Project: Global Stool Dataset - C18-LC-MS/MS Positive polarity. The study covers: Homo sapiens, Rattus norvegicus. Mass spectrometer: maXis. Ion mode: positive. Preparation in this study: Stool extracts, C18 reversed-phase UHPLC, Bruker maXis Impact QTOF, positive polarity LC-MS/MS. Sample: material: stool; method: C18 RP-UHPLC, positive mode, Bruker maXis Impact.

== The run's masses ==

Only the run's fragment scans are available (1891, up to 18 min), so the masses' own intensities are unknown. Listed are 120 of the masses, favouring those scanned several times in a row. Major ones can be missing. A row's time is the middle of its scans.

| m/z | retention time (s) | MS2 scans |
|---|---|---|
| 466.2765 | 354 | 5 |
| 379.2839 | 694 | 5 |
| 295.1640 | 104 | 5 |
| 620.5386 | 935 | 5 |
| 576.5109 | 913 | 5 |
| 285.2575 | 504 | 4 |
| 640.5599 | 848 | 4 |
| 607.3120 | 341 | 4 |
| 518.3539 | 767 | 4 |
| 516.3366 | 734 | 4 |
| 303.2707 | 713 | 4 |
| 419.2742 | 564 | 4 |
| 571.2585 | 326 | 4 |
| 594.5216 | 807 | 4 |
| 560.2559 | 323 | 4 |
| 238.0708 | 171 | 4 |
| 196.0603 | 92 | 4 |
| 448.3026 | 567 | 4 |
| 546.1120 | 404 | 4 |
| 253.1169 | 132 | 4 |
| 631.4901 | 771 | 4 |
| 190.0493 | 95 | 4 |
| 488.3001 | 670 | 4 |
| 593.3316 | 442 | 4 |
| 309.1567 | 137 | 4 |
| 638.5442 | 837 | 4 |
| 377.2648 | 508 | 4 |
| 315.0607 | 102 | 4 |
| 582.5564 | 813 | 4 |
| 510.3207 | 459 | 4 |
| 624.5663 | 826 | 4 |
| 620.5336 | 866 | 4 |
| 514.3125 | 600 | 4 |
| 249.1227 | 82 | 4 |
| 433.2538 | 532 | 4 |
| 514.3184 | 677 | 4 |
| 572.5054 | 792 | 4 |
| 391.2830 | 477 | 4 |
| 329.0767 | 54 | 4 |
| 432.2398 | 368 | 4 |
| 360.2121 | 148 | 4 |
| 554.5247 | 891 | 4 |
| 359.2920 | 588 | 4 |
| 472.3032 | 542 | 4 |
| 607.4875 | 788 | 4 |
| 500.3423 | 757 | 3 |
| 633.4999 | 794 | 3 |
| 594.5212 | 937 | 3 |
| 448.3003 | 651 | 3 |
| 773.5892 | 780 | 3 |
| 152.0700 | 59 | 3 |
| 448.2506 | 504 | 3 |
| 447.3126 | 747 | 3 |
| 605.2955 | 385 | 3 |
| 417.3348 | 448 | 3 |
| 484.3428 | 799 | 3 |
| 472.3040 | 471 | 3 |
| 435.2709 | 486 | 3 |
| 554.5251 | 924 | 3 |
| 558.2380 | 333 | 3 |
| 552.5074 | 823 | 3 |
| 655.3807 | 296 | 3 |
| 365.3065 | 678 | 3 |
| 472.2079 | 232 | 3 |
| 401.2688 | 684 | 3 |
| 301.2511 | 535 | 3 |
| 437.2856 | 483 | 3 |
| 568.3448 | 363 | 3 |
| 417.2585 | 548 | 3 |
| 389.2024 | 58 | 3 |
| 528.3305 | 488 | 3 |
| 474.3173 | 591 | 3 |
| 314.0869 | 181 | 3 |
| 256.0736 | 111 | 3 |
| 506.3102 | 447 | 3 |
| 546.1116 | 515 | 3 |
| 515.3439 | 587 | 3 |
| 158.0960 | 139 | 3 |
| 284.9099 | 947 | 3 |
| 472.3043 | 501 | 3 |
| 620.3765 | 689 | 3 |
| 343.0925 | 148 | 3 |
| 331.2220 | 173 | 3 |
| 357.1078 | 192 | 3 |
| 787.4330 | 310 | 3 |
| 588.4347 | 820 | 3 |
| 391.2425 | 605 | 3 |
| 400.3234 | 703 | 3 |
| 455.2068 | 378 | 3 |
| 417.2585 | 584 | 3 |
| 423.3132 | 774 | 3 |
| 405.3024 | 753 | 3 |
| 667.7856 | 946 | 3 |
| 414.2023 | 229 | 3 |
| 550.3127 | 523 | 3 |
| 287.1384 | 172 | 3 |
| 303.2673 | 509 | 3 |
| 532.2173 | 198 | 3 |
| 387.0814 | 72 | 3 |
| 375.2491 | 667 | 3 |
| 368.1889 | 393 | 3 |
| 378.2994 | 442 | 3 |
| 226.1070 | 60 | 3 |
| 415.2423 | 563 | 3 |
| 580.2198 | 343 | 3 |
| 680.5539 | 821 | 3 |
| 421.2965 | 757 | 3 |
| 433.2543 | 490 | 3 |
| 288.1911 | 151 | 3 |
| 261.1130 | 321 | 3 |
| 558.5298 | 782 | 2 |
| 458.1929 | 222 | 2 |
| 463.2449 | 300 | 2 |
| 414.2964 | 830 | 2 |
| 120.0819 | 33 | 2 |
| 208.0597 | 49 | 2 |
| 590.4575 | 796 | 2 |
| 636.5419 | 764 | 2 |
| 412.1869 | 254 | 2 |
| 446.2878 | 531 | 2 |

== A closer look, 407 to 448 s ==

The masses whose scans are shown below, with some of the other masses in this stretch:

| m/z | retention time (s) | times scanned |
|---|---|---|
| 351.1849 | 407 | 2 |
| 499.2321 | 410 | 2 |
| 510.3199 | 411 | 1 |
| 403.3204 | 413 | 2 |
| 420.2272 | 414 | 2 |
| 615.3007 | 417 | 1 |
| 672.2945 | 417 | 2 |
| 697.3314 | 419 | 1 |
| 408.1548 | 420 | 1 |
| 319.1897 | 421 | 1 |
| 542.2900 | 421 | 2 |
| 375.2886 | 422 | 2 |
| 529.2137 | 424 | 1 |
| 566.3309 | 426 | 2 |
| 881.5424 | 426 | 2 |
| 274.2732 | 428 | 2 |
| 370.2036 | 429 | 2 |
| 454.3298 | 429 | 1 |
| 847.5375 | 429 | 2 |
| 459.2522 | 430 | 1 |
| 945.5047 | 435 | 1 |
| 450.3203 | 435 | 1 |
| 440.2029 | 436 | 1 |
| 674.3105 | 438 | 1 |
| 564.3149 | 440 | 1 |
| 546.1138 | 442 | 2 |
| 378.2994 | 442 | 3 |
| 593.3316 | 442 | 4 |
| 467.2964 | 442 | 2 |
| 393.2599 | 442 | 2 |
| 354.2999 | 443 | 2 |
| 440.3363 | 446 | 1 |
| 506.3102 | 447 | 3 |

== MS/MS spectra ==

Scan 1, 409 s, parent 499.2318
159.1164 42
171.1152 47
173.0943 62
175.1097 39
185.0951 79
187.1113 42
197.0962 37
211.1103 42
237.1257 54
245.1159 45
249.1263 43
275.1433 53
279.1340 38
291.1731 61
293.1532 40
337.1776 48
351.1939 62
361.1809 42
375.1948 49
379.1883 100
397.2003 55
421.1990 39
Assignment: Mass differences fit C6H10O5 to 337.1776. Best ion formula, uncertain: C28H35O8+. Confidence 0.83.

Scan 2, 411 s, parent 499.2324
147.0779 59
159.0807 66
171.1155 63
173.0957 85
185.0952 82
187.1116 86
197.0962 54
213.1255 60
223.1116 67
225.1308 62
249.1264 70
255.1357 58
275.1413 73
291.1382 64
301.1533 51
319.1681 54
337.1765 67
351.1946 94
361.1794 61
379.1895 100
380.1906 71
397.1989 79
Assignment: Mass differences fit C6H12O6 to 319.1681. Best ion formula, uncertain: C28H35O8+. Confidence 0.82.

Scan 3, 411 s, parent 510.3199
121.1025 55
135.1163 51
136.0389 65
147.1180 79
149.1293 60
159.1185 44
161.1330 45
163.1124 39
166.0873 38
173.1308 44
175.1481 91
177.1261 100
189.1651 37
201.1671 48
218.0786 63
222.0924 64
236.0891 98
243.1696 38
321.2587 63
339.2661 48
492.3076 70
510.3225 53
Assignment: Mass differences fit H2O to 492.3076. Best ion formula, uncertain: C28H48NO5S+. This scan alone may not settle the call. Confidence 0.73.

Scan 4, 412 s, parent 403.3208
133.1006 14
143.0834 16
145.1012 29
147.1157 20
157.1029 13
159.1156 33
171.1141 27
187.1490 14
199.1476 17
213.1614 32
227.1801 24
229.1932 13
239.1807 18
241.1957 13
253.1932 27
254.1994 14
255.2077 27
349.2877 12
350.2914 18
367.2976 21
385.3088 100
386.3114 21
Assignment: Mass differences fit H2O to 385.3088, 2 H2O to 367.2976, 3 H2O to 349.2877. Composition C26H43O3+; not identified further. This scan alone may not settle the call. Confidence 0.97.
Ranked candidates:
CC(CCC(O)CCO)C1CCC2C3C(O)CC4CC(O)CCC4(C)C3CC(O)C12C as [M+H-2H2O]+, p=0.18
C=C1C(O)CC(=CC=C2CCCC3(C)C2CCC3C(C)CCCC(C)O)CC1O as [M+H]+, p=0.05
not listed, p=0.77

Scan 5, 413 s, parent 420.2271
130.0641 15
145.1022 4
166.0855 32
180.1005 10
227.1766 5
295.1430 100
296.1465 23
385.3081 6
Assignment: Best ion formula, uncertain: C25H30N3O3+. Confidence 0.61.

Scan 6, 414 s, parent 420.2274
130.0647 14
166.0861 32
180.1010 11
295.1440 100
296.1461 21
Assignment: Best ion formula, uncertain: C25H30N3O3+. Confidence 0.61.

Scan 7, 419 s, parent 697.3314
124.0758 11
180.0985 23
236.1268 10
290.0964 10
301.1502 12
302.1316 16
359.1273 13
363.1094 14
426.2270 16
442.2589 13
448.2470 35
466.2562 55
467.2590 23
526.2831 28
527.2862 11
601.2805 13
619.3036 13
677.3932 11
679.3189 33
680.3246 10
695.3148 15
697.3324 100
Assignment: Mass differences fit H2O to 679.3189. Small ions: 124.0758 C7H10NO+. Ranked ion formulas (unconfirmed): C37H49N2O11+ 0.16.

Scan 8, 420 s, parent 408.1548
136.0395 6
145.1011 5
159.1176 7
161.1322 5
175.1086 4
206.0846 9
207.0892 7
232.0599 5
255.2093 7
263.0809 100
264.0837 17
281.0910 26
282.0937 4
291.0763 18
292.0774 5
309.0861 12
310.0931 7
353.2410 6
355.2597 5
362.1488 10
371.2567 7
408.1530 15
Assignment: Likely formula C22H21N3O5 ([M+H]+, ion C22H22N3O5+). Confidence 0.80.
Ranked candidates for C22H21N3O5 [M+H]+:
CC(C)C(NC(=O)c1cc2c([nH]c3ccccc32)c(-c2ccc(CO)o2)n1)C(=O)O (in silico), p=0.21
not listed, p=0.79

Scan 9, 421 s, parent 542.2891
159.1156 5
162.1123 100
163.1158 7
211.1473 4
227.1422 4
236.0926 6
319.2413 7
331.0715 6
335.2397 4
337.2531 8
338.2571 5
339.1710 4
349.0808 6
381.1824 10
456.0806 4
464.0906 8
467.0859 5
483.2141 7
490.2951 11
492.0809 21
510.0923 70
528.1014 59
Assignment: Small ions: 162.1123 C7H16NO3+, 159.1156 C12H15+.

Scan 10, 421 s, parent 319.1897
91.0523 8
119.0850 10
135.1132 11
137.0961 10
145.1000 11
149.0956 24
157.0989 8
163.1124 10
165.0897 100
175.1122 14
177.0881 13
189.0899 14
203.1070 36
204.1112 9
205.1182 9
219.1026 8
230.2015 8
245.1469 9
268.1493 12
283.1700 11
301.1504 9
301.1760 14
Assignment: Likely formula C19H26O4 ([M+H]+, ion C19H27O4+). Confidence 0.77.

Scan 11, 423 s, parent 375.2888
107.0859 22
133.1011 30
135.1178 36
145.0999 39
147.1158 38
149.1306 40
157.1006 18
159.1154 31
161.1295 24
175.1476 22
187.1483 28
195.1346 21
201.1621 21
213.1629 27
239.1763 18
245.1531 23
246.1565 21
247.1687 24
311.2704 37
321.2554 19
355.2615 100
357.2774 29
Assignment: Mass differences fit H2O to 357.2774, 3 H2O to 321.2554. Composition C24H39O3+; not identified further. Confidence 0.99. Likely class: Steroids and steroid derivatives.

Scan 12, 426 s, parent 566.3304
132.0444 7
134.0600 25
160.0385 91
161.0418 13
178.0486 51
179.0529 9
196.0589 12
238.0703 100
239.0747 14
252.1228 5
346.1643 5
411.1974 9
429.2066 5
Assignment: Best ion formula, uncertain: C30H48NO9+. Confidence 0.64.

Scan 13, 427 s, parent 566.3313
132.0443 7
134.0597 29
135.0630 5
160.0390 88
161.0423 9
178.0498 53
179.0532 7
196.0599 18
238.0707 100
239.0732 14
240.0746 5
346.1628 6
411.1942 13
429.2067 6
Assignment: Best ion formula, uncertain: C30H48NO9+. Confidence 0.64.

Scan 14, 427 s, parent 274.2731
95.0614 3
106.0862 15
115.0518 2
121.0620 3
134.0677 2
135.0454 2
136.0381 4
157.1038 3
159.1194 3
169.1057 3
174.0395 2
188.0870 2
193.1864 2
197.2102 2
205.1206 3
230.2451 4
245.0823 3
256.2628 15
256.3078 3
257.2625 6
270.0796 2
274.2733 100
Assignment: Mass differences fit H2O to 256.2628. Composition C16H36NO2+; not identified further.

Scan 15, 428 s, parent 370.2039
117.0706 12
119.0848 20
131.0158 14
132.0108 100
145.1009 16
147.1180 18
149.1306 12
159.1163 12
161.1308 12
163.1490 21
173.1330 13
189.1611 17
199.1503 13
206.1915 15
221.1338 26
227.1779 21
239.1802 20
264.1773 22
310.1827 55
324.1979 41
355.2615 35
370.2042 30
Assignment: Mass differences fit CH2O2 to 324.1979, C2H4O2 to 310.1827. Best ion formula, uncertain: C19H32NO4S+. Confidence 0.81.

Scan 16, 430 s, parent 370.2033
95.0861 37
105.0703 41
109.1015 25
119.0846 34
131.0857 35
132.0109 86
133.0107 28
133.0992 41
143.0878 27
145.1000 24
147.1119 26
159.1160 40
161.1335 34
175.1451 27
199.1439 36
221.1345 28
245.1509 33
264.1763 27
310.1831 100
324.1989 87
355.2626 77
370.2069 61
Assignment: Mass differences fit CH2O2 to 324.1989, C2H4O2 to 310.1831. Small ions: 159.1160 C12H15+, 131.0857 C10H11+, 119.0846 C9H11+, 105.0703 C8H9+, 95.0861 C7H11+. Ranked ion formulas (unconfirmed): C19H32NO4S+ 0.67. If right, neutral C19H31NO4S, [M+H]+.

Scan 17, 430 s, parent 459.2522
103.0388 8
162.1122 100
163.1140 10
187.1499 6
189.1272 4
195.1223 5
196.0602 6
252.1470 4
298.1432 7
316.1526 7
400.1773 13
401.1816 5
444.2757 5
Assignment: Mass differences fit C3H9N to 400.1773. Small ions: 162.1122 C7H16NO3+, 103.0388 C4H7O3+.

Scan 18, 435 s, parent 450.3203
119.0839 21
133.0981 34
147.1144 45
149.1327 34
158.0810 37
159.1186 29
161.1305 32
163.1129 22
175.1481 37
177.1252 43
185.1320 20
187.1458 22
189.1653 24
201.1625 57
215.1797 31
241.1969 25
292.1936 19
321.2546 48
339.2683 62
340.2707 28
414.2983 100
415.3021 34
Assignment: Mass differences fit 2 H2O to 414.2983. [M+H]+ of C26H43NO5, probably Glycoursodeoxycholic acid, CC(CCC(=O)NCC(=O)O)C1CCC2C3C(O)CC4CC(O)CCC4(C)C3CCC12C.

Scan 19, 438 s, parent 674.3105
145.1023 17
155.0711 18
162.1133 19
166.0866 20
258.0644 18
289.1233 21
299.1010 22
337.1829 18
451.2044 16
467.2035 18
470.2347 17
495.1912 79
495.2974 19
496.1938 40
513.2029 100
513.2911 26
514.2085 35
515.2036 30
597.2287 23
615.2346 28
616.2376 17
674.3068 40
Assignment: Mass differences fit C3H9N to 615.2346. Small ions: 166.0866 C9H12NO2+.

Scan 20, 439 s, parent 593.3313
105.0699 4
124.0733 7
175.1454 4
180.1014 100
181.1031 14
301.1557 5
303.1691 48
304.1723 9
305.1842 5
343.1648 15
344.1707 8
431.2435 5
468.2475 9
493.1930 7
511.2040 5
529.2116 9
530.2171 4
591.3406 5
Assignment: Tentatively Urobilinogen, CCC1=C(C)C(Cc2[nH]c(Cc3[nH]c(CC4NC(=O)C(C)=C4CC)c(C)c3CCC(=O)O)c(CCC(=O)O)c2C)NC1=O (C33H44N4O6, [M+H]+). Confidence 0.61. Likely class: Tetrapyrroles and derivatives.
Ranked candidates for C33H44N4O6 [M+H]+:
Urobilinogen, CCC1=C(C)C(Cc2[nH]c(Cc3[nH]c(CC4NC(=O)C(C)=C4CC)c(C)c3CCC(=O)O)c(CCC(=O)O)c2C)NC1=O, p=0.61
CCC1=C(C)C(Cc2[nH]c(Cc3[nH]c(CC4NC(=O)C(CC)=C4C)c(C)c3CCC(=O)O)c(CCC(=O)O)c2C)NC1=O, p=0.06
not listed, p=0.33

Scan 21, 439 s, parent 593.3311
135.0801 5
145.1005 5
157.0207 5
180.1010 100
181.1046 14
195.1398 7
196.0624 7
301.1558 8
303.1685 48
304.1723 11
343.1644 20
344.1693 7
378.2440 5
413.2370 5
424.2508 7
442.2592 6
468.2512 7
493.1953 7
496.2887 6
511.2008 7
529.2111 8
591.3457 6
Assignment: Likely formula C33H44N4O6 ([M+H]+, ion C33H45N4O6+). Confidence 0.89. Likely class: Tetrapyrroles and derivatives.
Ranked candidates for C33H44N4O6 [M+H]+:
Urobilinogen, CCC1=C(C)C(Cc2[nH]c(Cc3[nH]c(CC4NC(=O)C(C)=C4CC)c(C)c3CCC(=O)O)c(CCC(=O)O)c2C)NC1=O, p=0.47
CCC1=C(C)C(Cc2[nH]c(Cc3[nH]c(CC4NC(=O)C(CC)=C4C)c(C)c3CCC(=O)O)c(CCC(=O)O)c2C)NC1=O, p=0.04
CCC1=C(C)C(Cc2[nH]c(Cc3[nH]c(C=C4NC(=O)C(C)C4CC)c(C)c3CCC(=O)O)c(CCC(=O)O)c2C)NC1=O, p=0.04
not listed, p=0.45

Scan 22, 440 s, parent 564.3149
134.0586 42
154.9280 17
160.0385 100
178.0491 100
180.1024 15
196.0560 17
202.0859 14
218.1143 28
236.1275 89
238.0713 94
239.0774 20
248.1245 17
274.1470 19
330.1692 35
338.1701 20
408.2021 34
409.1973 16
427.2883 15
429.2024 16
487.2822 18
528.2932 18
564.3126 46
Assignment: Mass differences fit 2 H2O to 528.2932.

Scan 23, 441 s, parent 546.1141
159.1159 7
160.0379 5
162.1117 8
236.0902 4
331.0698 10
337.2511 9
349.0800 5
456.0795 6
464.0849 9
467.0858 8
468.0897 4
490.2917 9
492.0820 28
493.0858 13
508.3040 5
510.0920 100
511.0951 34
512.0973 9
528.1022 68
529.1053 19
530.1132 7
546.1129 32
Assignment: Likely formula C27H19N3O10 ([M+H]+, ion C27H20N3O10+). Confidence 0.91.

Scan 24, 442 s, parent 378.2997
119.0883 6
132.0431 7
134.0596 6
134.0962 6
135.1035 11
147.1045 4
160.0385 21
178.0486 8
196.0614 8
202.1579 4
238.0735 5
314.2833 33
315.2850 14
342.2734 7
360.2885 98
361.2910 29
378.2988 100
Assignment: Composition C23H40NO3+; not identified further. Confidence 0.98.

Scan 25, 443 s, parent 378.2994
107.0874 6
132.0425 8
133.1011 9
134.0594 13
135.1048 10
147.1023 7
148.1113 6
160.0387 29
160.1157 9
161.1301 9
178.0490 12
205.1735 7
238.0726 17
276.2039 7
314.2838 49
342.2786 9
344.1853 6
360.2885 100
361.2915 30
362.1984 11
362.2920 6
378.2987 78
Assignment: Composition C23H40NO3+; not identified further. Confidence 0.99.

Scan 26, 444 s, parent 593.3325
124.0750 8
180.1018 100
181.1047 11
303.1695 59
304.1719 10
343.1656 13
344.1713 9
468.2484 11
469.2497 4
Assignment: Tentatively Urobilinogen, CCC1=C(C)C(Cc2[nH]c(Cc3[nH]c(CC4NC(=O)C(C)=C4CC)c(C)c3CCC(=O)O)c(CCC(=O)O)c2C)NC1=O (C33H44N4O6, [M+H]+). Confidence 0.65. Likely class: Tetrapyrroles and derivatives.
Ranked candidates for C33H44N4O6 [M+H]+:
Urobilinogen, CCC1=C(C)C(Cc2[nH]c(Cc3[nH]c(CC4NC(=O)C(C)=C4CC)c(C)c3CCC(=O)O)c(CCC(=O)O)c2C)NC1=O, p=0.65
CCC1=C(C)C(Cc2[nH]c(Cc3[nH]c(CC4NC(=O)C(CC)=C4C)c(C)c3CCC(=O)O)c(CCC(=O)O)c2C)NC1=O, p=0.06
not listed, p=0.29

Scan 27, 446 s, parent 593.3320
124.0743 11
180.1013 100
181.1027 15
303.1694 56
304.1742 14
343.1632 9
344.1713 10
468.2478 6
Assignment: Tentatively Urobilinogen, CCC1=C(C)C(Cc2[nH]c(Cc3[nH]c(CC4NC(=O)C(C)=C4CC)c(C)c3CCC(=O)O)c(CCC(=O)O)c2C)NC1=O (C33H44N4O6, [M+H]+). Confidence 0.63. Likely class: Tetrapyrroles and derivatives.
Ranked candidates for C33H44N4O6 [M+H]+:
Urobilinogen, CCC1=C(C)C(Cc2[nH]c(Cc3[nH]c(CC4NC(=O)C(C)=C4CC)c(C)c3CCC(=O)O)c(CCC(=O)O)c2C)NC1=O, p=0.63
CCC1=C(C)C(Cc2[nH]c(Cc3[nH]c(CC4NC(=O)C(CC)=C4C)c(C)c3CCC(=O)O)c(CCC(=O)O)c2C)NC1=O, p=0.06
not listed, p=0.31

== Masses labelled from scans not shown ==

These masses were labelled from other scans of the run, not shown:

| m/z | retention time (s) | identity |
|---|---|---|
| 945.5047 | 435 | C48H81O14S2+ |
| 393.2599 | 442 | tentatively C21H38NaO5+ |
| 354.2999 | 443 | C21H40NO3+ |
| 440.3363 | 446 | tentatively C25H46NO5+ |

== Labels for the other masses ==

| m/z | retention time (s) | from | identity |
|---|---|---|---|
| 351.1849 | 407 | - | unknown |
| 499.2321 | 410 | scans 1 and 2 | tentatively C28H35O8+ |
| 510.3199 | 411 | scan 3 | tentatively C28H48NO5S+ |
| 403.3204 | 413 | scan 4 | probably C26H43O3+ |
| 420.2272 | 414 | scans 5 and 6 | tentatively C25H30N3O3+ |
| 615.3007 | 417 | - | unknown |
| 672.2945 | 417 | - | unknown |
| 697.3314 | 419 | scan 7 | unknown |
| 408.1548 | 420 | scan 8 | probably C22H21N3O5 [M+H]+ |
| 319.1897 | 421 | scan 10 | probably C19H26O4 [M+H]+ |
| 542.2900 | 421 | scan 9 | unknown |
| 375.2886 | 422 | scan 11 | C24H39O3+ |
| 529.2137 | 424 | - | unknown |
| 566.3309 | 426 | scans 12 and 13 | tentatively C30H48NO9+ |
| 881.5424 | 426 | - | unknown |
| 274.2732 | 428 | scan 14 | probably C16H36NO2+ |
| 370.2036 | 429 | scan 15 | tentatively C19H32NO4S+ |
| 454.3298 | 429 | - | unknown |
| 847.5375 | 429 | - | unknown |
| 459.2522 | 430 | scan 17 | unknown |
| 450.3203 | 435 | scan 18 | likely Glycoursodeoxycholic acid, C26H43NO5 [M+H]+ |
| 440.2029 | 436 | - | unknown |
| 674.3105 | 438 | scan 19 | unknown |
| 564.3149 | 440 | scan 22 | unknown |
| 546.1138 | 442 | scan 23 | probably C27H19N3O10 [M+H]+ |
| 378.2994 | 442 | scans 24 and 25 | C23H40NO3+ |
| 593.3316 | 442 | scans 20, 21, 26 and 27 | tentatively Urobilinogen, C33H44N4O6 [M+H]+ |
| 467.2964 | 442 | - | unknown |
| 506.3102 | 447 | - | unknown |